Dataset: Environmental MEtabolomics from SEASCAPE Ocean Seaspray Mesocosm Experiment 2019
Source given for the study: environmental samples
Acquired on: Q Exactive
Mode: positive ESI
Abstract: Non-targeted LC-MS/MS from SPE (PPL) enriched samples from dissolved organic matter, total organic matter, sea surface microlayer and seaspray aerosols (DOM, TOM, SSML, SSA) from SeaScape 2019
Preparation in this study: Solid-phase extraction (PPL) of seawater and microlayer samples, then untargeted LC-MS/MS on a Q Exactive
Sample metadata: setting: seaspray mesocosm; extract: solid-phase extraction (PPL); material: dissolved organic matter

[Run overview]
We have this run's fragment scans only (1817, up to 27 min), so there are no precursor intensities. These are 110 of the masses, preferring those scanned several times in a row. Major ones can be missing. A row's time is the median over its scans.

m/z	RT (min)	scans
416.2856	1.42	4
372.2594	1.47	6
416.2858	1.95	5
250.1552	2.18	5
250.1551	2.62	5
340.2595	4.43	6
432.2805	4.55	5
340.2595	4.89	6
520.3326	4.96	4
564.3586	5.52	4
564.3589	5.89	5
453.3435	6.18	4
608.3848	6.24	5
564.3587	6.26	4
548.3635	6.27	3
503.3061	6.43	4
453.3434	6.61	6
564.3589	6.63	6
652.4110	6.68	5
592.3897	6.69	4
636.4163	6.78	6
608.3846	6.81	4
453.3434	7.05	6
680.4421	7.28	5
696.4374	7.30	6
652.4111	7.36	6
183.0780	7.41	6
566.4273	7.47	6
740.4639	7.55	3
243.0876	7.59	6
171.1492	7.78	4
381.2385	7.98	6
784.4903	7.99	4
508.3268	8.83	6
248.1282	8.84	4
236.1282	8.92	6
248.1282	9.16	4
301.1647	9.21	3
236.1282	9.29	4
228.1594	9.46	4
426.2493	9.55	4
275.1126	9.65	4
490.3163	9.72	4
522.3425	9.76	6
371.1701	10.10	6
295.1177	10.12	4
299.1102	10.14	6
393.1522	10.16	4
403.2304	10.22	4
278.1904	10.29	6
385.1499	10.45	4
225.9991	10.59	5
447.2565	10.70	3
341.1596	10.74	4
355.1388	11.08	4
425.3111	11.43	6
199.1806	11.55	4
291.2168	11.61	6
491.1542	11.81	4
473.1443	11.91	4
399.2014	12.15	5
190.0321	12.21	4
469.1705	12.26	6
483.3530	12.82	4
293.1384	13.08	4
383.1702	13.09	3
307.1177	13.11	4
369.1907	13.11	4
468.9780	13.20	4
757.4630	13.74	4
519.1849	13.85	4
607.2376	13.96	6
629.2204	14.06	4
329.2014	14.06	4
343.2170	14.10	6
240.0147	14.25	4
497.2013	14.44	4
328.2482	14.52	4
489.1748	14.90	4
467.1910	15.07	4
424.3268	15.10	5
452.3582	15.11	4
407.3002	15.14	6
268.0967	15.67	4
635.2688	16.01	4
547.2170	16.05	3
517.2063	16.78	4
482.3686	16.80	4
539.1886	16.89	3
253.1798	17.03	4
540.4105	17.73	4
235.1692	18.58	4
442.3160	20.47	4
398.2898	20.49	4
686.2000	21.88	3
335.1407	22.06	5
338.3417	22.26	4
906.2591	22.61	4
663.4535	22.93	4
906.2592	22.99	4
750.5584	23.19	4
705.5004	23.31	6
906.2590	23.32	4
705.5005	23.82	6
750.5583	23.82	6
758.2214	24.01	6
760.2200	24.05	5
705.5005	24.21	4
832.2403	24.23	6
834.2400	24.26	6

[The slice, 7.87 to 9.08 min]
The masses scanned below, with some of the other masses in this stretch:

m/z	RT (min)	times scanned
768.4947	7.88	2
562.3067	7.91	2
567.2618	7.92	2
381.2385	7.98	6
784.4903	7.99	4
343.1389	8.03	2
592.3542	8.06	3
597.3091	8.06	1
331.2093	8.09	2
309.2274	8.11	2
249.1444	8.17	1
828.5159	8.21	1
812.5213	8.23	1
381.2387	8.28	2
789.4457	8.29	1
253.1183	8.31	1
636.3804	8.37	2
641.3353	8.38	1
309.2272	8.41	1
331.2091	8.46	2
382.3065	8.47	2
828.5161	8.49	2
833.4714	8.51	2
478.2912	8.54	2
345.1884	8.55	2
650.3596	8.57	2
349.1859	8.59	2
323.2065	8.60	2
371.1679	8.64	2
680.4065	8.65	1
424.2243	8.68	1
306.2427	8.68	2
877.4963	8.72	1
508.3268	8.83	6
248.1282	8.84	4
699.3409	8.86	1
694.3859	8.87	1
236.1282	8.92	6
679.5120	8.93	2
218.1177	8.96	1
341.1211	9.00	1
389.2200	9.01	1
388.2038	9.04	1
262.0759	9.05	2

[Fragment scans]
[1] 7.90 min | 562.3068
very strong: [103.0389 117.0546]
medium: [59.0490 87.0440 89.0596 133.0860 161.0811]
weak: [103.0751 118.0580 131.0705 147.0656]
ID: Tentatively COC(=O)COCCOCCOCCOCCOCCOCCOCCOCCOCCOCC(=O)O (C23H44O14, [M+NH4]+). Confidence 0.63. Likely class: Carboxylic acids and derivatives.
Ranked candidates for C23H44O14 [M+NH4]+:
COC(=O)COCCOCCOCCOCCOCCOCCOCCOCCOCCOCC(=O)O: 0.63
something else: 0.37
Fragment ions:
m/z 161.0811 C7H13O4+
m/z 133.0860 C6H13O3+
m/z 131.0705 C6H11O3+
m/z 117.0546 C5H9O3+
m/z 103.0751 C5H11O2+
m/z 103.0389 C4H7O3+
m/z 89.0596 C4H9O2+
m/z 87.0440 C4H7O2+
m/z 59.0490 C3H7O+

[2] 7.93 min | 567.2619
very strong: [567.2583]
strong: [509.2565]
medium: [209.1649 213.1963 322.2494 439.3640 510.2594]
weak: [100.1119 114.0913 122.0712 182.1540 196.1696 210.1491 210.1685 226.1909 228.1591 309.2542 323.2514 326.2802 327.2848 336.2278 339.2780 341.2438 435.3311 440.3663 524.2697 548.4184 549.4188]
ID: Comes out with scan 1, and together they fit one molecule, C23H44O14, as [M+NH4]+ there and [M+Na]+ here. Tentatively COC(=O)COCCOCCOCCOCCOCCOCCOCCOCCOCCOCC(=O)O (C23H44O14, [M+Na]+). This ion alone may not settle the call. Confidence 0.57.
Fragment ions:
m/z 567.2583 precursor
m/z 509.2565 C21H42NaO12+ (C2H2O2 lost)
m/z 322.2494 C20H34O3+•

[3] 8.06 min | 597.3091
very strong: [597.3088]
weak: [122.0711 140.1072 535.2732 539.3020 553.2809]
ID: Composition C25H50NaO14+; not identified further. This ion alone may not settle the call.

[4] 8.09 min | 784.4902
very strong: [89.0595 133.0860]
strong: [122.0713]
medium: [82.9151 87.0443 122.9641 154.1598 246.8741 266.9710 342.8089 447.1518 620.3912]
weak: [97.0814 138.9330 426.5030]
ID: [M+NH4]+ of C34H70O18, probably HO-PEG17-OH, OCCOCCOCCOCCOCCOCCOCCOCCOCCOCCOCCOCCOCCOCCOCCOCCOCCO. A better scan would help confirm this. Confidence 0.80.
Ranked candidates for C34H70O18 [M+NH4]+:
HO-PEG17-OH, OCCOCCOCCOCCOCCOCCOCCOCCOCCOCCOCCOCCOCCOCCOCCOCCOCCO: 0.80
something else: 0.20
Fragment ions:
m/z 154.1598 C10H20N+
m/z 133.0860 C6H13O3+ from *CCOCCOCCO
m/z 89.0595 C4H9O2+ from *CCOCCO
m/z 87.0443 C4H7O2+

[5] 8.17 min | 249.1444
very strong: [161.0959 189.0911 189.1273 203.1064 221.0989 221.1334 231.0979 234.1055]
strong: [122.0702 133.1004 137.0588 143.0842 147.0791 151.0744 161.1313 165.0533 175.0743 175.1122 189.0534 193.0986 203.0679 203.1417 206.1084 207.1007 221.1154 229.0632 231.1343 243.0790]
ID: Tentative composition C10H21N2O5+. A better scan would help confirm this.

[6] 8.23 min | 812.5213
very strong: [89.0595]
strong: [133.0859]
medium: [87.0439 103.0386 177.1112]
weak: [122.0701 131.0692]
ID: C36H78NO18+; most likely C36H74O18 as [M+NH4]+. No structure assigned. A better scan would help confirm this. Confidence 0.85.
Ranked candidates for C36H74O18 [M+NH4]+:
CCC(COCCOCCOCCOCCOCCO)(COCCOCCOCCOCCOCCO)COCCOCCOCCOCCOCCO: 0.29
CCC(COCCOCCOCCOCCO)(COCCOCCOCCOCCO)COCCOCCOCCOCCOCCOCCOCCO (in silico): 0.04
CCC(CO)(COCCOCCOCCOCCOCCOCCOCCO)COCCOCCOCCOCCOCCOCCOCCOCCO (in silico): 0.03
something else: 0.64
Fragment ions:
m/z 177.1112 C8H17O4+
m/z 133.0859 C6H13O3+
m/z 131.0692 C6H11O3+
m/z 103.0386 C4H7O3+
m/z 89.0595 C4H9O2+
m/z 87.0439 C4H7O2+

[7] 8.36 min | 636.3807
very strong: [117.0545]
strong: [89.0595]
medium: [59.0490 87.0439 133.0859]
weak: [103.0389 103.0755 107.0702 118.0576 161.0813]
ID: [M+NH4]+ of C27H54O15, probably COC(=O)COCCOCCOCCOCCOCCOCCOCCOCCOCCOCCOCCOCCO. Confidence 0.74. Likely class: Carboxylic acids and derivatives.
Ranked candidates for C27H54O15 [M+NH4]+:
COC(=O)COCCOCCOCCOCCOCCOCCOCCOCCOCCOCCOCCOCCO: 0.74
O=C(O)CCOCCOCCOCCOCCOCCOCCOCCOCCOCCOCCOCCOCCO: 0.06
something else: 0.20
Fragment ions:
m/z 161.0813 C7H13O4+
m/z 133.0859 C6H13O3+ from *CCOCCOCCO
m/z 117.0545 C5H9O3+
m/z 89.0595 C4H9O2+ from *CCOCCO
m/z 87.0439 C4H7O2+
m/z 59.0490 C3H7O+

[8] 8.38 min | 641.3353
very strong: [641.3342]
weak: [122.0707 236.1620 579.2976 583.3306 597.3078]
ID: Comes out with scan 7, and together they fit one molecule, C27H54O15, as [M+NH4]+ there and [M+Na]+ here. Tentatively COC(=O)COCCOCCOCCOCCOCCOCCOCCOCCOCCOCCOCCOCCO (C27H54O15, [M+Na]+). This ion alone may not settle the call. Confidence 0.69.
Fragment ions:
m/z 641.3342 precursor
m/z 597.3078 C25H50NaO14+ (C2H4O lost)
m/z 579.2976 C25H48NaO13+ (C2H6O2 lost)

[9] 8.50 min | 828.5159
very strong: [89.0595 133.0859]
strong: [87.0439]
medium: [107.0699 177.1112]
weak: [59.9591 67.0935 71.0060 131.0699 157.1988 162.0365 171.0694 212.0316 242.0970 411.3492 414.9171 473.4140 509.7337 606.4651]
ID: Tentatively OCCOCCOCCOCCOCCOCCOCCOCCOCCOCCOCCOCCOCCOCCOCCOCCOCCOCCO (C36H74O19, [M+NH4]+). Confidence 0.69. Likely class: Organooxygen compounds.
Ranked candidates for C36H74O19 [M+NH4]+:
OCCOCCOCCOCCOCCOCCOCCOCCOCCOCCOCCOCCOCCOCCOCCOCCOCCOCCO: 0.69
something else: 0.31
Fragment ions:
m/z 177.1112 C8H17O4+
m/z 133.0859 C6H13O3+
m/z 131.0699 C6H11O3+
m/z 107.0699 C4H11O3+
m/z 89.0595 C4H9O2+
m/z 87.0439 C4H7O2+

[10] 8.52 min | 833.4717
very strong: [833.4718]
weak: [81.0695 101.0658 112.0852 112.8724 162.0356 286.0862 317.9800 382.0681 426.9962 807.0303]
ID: Appears at about the same time as scan 9, and together they fit one molecule, C36H74O19, as [M+NH4]+ there and [M+Na]+ here. The ion is then C36H74NaO19+.

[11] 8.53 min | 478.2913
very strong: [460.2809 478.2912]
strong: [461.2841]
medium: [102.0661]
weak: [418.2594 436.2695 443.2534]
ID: C25H40N3O6+; most likely C25H39N3O6 as [M+H]+. No structure assigned. Confidence 0.88.
Fragment ions:
m/z 478.2912 precursor
m/z 460.2809 C25H38N3O5+ (H2O lost)
m/z 443.2534 C25H35N2O5+ (H2O + NH3 lost)
m/z 102.0661 C3H8N3O+

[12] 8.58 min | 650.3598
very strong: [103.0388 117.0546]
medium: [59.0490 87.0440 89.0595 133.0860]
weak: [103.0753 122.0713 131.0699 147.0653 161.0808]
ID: [M+NH4]+ of C27H52O16, probably COC(=O)COCCOCCOCCOCCOCCOCCOCCOCCOCCOCCOCCOCC(=O)O. Confidence 0.71. Likely class: Carboxylic acids and derivatives.
Ranked candidates for C27H52O16 [M+NH4]+:
COC(=O)COCCOCCOCCOCCOCCOCCOCCOCCOCCOCCOCCOCC(=O)O: 0.71
something else: 0.29
Fragment ions:
m/z 161.0808 C7H13O4+ from *CCOCCOCC(=O)OC
m/z 133.0860 C6H13O3+
m/z 131.0699 C6H11O3+
m/z 117.0546 C5H9O3+ from *CCOCC(=O)OC
m/z 103.0388 C4H7O3+
m/z 89.0595 C4H9O2+
m/z 87.0440 C4H7O2+
m/z 59.0490 C3H7O+

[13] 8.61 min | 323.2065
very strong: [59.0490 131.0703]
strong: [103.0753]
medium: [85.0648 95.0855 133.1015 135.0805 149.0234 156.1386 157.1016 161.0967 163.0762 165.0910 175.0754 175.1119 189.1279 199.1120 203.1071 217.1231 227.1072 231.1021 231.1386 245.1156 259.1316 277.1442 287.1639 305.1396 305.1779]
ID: C15H31O7+; most likely C15H30O7 as [M+H]+. No structure assigned. Confidence 0.81.
Ranked candidates for C15H30O7 [M+H]+:
CC(O)COC(C)COC(C)COC(C)COC(C)C(=O)O (in silico): 0.14
something else: 0.86
Fragment ions:
m/z 189.1279 C13H17O+
m/z 175.1119 C12H15O+
m/z 175.0754 C11H11O2+
m/z 165.0910 C10H13O2+
m/z 161.0967 C11H13O+
m/z 157.1016 C12H13+
m/z 135.0805 C9H11O+
m/z 133.1015 C10H13+
m/z 131.0703 C6H11O3+
m/z 103.0753 C5H11O2+
m/z 95.0855 C7H11+
m/z 85.0648 C5H9O+
m/z 59.0490 C3H7O+

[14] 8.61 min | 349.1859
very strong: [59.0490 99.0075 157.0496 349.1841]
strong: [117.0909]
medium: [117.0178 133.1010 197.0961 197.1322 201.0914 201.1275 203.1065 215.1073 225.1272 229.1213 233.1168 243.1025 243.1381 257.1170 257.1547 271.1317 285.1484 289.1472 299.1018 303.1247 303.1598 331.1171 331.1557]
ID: C16H29O8+; most likely C16H28O8 as [M+H]+. No structure assigned. Confidence 0.88.
Fragment ions:
m/z 349.1841 precursor
m/z 233.1168 C14H17O3+
m/z 229.1213 C15H17O2+
m/z 215.1073 C14H15O2+
m/z 203.1065 C13H15O2+
m/z 201.1275 C14H17O+
m/z 201.0914 C13H13O2+
m/z 197.1322 C15H17+
m/z 157.0496 C7H9O4+
m/z 133.1010 C10H13+
m/z 117.0909 C6H13O2+
m/z 117.0178 C4H5O4+
m/z 99.0075 C4H3O3+
m/z 59.0490 C3H7O+

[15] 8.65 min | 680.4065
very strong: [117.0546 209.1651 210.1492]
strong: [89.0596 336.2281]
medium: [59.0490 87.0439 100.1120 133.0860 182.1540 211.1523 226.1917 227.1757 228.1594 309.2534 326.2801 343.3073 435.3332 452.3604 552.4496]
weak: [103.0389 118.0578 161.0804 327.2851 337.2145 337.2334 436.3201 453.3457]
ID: Tentative composition C29H62NO16+. Confidence 0.85.
Fragment ions:
m/z 435.3332 C26H45NO4+•
m/z 336.2281 C20H32O4+•
m/z 228.1594 C12H22NO3+
m/z 210.1492 C12H20NO2+
m/z 182.1540 C11H20NO+
m/z 161.0804 C7H13O4+
m/z 133.0860 C6H13O3+
m/z 117.0546 C5H9O3+
m/z 103.0389 C4H7O3+
m/z 89.0596 C4H9O2+
m/z 87.0439 C4H7O2+
m/z 59.0490 C3H7O+

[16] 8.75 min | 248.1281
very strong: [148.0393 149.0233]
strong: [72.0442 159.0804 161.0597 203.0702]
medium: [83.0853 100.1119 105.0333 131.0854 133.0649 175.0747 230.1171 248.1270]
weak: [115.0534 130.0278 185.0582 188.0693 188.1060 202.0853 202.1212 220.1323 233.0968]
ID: Tentatively 2-(cyclohexylcarbamoyl)benzoic acid, O=C(O)c1ccccc1C(=O)NC1CCCCC1 (C14H17NO3, [M+H]+). Confidence 0.63.
Ranked candidates for C14H17NO3 [M+H]+:
2-(cyclohexylcarbamoyl)benzoic acid, O=C(O)c1ccccc1C(=O)NC1CCCCC1: 0.63
something else: 0.37
Fragment ions:
m/z 248.1270 precursor
m/z 230.1171 C14H16NO2+ (H2O lost)
m/z 203.0702 C12H11O3+ (C2H7N lost)
m/z 175.0747 C11H11O2+ (C3H7NO lost)
m/z 161.0597 C10H9O2+ (C4H9NO lost)
m/z 159.0804 C11H11O+ (C3H7NO2 lost)
m/z 149.0233 C8H5O3+ (C6H13N lost)
m/z 148.0393 C8H6NO2+
m/z 133.0649 C9H9O+
m/z 131.0854 C10H11+
m/z 105.0333 C7H5O+
m/z 100.1119 C6H14N+
m/z 83.0853 C6H11+
m/z 72.0442 C3H6NO+

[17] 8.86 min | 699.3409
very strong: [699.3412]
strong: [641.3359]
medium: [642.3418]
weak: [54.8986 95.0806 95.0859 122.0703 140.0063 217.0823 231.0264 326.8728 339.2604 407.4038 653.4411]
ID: C29H56NaO17+; most likely C29H56O17 as [M+Na]+. No structure assigned. A better scan would help confirm this. Confidence 0.77.
Ranked candidates for C29H56O17 [M+Na]+:
COC(=O)COCCOCCOCCOCCOCCOCCOCCOCCOCCOCCOCCOCCOCC(=O)O: 0.32
something else: 0.68

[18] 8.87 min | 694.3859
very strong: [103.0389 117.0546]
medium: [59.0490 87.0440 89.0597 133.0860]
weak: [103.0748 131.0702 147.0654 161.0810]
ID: Appears at about the same time as scan 17, and together they fit one molecule, C29H56O17, as [M+Na]+ there and [M+NH4]+ here. Tentatively COC(=O)COCCOCCOCCOCCOCCOCCOCCOCCOCCOCCOCCOCCOCC(=O)O (C29H56O17, [M+NH4]+). Confidence 0.62.
Ranked candidates for C29H56O17 [M+NH4]+:
COC(=O)COCCOCCOCCOCCOCCOCCOCCOCCOCCOCCOCCOCCOCC(=O)O: 0.62
something else: 0.38
Fragment ions:
m/z 161.0810 C7H13O4+
m/z 147.0654 C6H11O4+
m/z 133.0860 C6H13O3+
m/z 117.0546 C5H9O3+
m/z 103.0389 C4H7O3+
m/z 89.0597 C4H9O2+
m/z 87.0440 C4H7O2+
m/z 59.0490 C3H7O+

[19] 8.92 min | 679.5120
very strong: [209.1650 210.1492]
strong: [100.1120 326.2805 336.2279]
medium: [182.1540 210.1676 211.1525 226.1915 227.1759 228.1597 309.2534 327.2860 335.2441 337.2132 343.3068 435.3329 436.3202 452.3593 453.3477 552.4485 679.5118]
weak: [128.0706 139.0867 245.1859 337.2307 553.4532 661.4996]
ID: C36H67N6O6+; most likely C36H66N6O6 as [M+H]+. No structure assigned. A better scan would help confirm this. Confidence 0.73.
Ranked candidates for C36H66N6O6 [M+H]+:
O=C1CCCCC(=O)NCCCCCCNC(=O)CCCCC(=O)NCCCCCCNC(=O)CCCCC(=O)NCCCCCCN1: 0.19
something else: 0.81
Fragment ions:
m/z 679.5118 precursor
m/z 552.4485 C30H58N5O4+
m/z 452.3593 C24H46N5O3+
m/z 435.3329 C24H43N4O3+
m/z 343.3068 C18H39N4O2+
m/z 337.2132 C19H25N6+
m/z 336.2279 C18H30N3O3+
m/z 335.2441 C18H31N4O2+
m/z 326.2805 C18H36N3O2+
m/z 309.2534 C18H33N2O2+
m/z 228.1597 C12H22NO3+
m/z 227.1759 C12H23N2O2+
m/z 226.1915 C12H24N3O+
m/z 210.1492 C12H20NO2+
m/z 209.1650 C12H21N2O+
m/z 182.1540 C11H20NO+
m/z 139.0867 C7H11N2O+
m/z 128.0706 C6H10NO2+
m/z 100.1120 C6H14N+

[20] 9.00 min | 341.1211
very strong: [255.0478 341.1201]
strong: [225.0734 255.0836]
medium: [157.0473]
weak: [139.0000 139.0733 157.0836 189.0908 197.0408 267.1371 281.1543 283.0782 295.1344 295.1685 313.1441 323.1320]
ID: C14H22NaO8+; most likely C14H22O8 as [M+Na]+. No structure assigned. Confidence 0.97.
Fragment ions:
m/z 341.1201 precursor
m/z 255.0836 C10H16NaO6+ (C4H6O2 lost)
m/z 255.0478 C9H12NaO7+ (C5H10O lost)
m/z 225.0734 C9H14NaO5+
m/z 157.0836 C6H14NaO3+
m/z 157.0473 C5H10NaO4+
m/z 139.0000 C4H4NaO4+

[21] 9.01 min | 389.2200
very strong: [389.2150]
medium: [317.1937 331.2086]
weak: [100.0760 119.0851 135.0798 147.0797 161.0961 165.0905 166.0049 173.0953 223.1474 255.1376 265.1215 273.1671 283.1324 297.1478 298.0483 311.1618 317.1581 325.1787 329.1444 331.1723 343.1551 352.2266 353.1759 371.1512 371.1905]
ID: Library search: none. Formula: undetermined. Fragments with one fitting formula: 135.0798 C9H11O+, 119.0851 C9H11+, 100.0760 C5H10NO+.

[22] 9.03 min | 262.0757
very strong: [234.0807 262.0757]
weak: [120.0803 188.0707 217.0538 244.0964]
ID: Tentative composition C11H12N5OS+. Confidence 0.68.
Fragment ions:
m/z 262.0757 precursor
m/z 234.0807 C10H12N5S+ (CO lost)

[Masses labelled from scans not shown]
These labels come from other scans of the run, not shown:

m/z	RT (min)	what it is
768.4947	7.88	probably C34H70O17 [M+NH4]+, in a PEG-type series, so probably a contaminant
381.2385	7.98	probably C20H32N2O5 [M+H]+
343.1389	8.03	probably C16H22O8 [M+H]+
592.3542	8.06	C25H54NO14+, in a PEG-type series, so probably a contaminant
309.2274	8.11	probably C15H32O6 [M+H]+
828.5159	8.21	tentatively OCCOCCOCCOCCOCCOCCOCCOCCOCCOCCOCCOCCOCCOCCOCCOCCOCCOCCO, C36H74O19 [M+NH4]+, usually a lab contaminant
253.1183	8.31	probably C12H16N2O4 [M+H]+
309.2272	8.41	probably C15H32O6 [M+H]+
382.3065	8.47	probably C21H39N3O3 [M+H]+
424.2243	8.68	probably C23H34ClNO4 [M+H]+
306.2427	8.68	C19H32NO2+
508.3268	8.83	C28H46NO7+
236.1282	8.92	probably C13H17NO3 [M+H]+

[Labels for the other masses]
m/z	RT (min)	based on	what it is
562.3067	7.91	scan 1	tentatively COC(=O)COCCOCCOCCOCCOCCOCCOCCOCCOCCOCC(=O)O, C23H44O14 [M+NH4]+, usually a lab contaminant
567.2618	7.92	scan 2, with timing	probably [M+Na]+ of the molecule that gives 562.3067 (tentatively COC(=O)COCCOCCOCCOCCOCCOCCOCCOCCOCCOCC(=O)O), usually a lab contaminant
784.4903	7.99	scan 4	likely HO-PEG17-OH, C34H70O18 [M+NH4]+, usually a lab contaminant
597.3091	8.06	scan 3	probably C25H50NaO14+
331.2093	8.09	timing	probably [M+Na]+ of the molecule that gives 309.2274 (C15H32O6)
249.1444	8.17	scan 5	tentatively C10H21N2O5+
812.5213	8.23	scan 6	probably C36H74O18 [M+NH4]+, in a PEG-type series, so probably a contaminant
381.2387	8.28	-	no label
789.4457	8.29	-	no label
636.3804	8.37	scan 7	likely COC(=O)COCCOCCOCCOCCOCCOCCOCCOCCOCCOCCOCCOCCO, C27H54O15 [M+NH4]+, usually a lab contaminant
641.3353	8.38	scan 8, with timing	probably [M+Na]+ of the molecule that gives 636.3804 (C27H54O15), usually a lab contaminant
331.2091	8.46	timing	probably [M+Na]+ of the molecule that gives 309.2272 (C15H32O6)
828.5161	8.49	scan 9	tentatively OCCOCCOCCOCCOCCOCCOCCOCCOCCOCCOCCOCCOCCOCCOCCOCCOCCOCCO, C36H74O19 [M+NH4]+, usually a lab contaminant
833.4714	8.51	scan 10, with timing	probably [M+Na]+ of the molecule that gives 828.5161 (C36H74O19), usually a lab contaminant
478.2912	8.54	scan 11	probably C25H39N3O6 [M+H]+
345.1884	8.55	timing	probably [M+Na]+ of the molecule that gives 323.2065 (C15H30O7)
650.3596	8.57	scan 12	likely COC(=O)COCCOCCOCCOCCOCCOCCOCCOCCOCCOCCOCCOCC(=O)O, C27H52O16 [M+NH4]+, usually a lab contaminant
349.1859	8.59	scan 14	probably C16H28O8 [M+H]+
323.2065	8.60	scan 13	probably C15H30O7 [M+H]+
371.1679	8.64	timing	probably [M+Na]+ of the molecule that gives 349.1859 (C16H28O8)
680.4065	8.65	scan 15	tentatively C29H62NO16+, in a PEG-type series, so probably a contaminant
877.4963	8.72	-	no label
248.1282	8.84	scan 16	tentatively 2-(cyclohexylcarbamoyl)benzoic acid, C14H17NO3 [M+H]+
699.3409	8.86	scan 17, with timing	probably [M+Na]+ of the molecule that gives 694.3859 (C29H56O17), usually a lab contaminant
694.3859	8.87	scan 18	tentatively COC(=O)COCCOCCOCCOCCOCCOCCOCCOCCOCCOCCOCCOCCOCC(=O)O, C29H56O17 [M+NH4]+, usually a lab contaminant
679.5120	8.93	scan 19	probably C36H66N6O6 [M+H]+
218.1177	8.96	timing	probably [M+H-H2O]+ of the molecule that gives 236.1282 (C13H17NO3)
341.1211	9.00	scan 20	probably C14H22O8 [M+Na]+
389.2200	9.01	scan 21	no label
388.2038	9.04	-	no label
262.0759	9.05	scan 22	tentatively C11H12N5OS+

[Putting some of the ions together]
- At 7.91 min, 2 masses probably come from one molecule, tentatively COC(=O)COCCOCCOCCOCCOCCOCCOCCOCCOCCOCC(=O)O (C23H44O14), usually a lab contaminant: 562.3067 [M+NH4]+ and 567.2618 [M+Na]+.
- At 8.11 min, 2 masses probably come from one molecule, C15H32O6: 309.2274 [M+H]+ and 331.2093 [M+Na]+.
- At 8.37 min, 2 masses probably come from one molecule, likely COC(=O)COCCOCCOCCOCCOCCOCCOCCOCCOCCOCCOCCOCCO (C27H54O15), usually a lab contaminant: 636.3804 [M+NH4]+ and 641.3353 [M+Na]+.
- At 8.41 min, 2 masses probably come from one molecule, C15H32O6: 309.2272 [M+H]+ and 331.2091 [M+Na]+.
- At 8.49 min, 2 masses probably come from one molecule, tentatively OCCOCCOCCOCCOCCOCCOCCOCCOCCOCCOCCOCCOCCOCCOCCOCCOCCOCCO (C36H74O19), usually a lab contaminant: 828.5161 [M+NH4]+ and 833.4714 [M+Na]+.
- At 8.59 min, 2 masses probably come from one molecule, C16H28O8: 349.1859 [M+H]+ and 371.1679 [M+Na]+.
- At 8.60 min, 2 masses probably come from one molecule, C15H30O7: 323.2065 [M+H]+ and 345.1884 [M+Na]+.
- At 8.87 min, 2 masses probably come from one molecule, tentatively COC(=O)COCCOCCOCCOCCOCCOCCOCCOCCOCCOCCOCCOCCOCC(=O)O (C29H56O17), usually a lab contaminant: 694.3859 [M+NH4]+ and 699.3409 [M+Na]+.
- At 8.92 min, 2 masses probably come from one molecule, C13H17NO3: 236.1282 [M+H]+ and 218.1177 [M+H-H2O]+.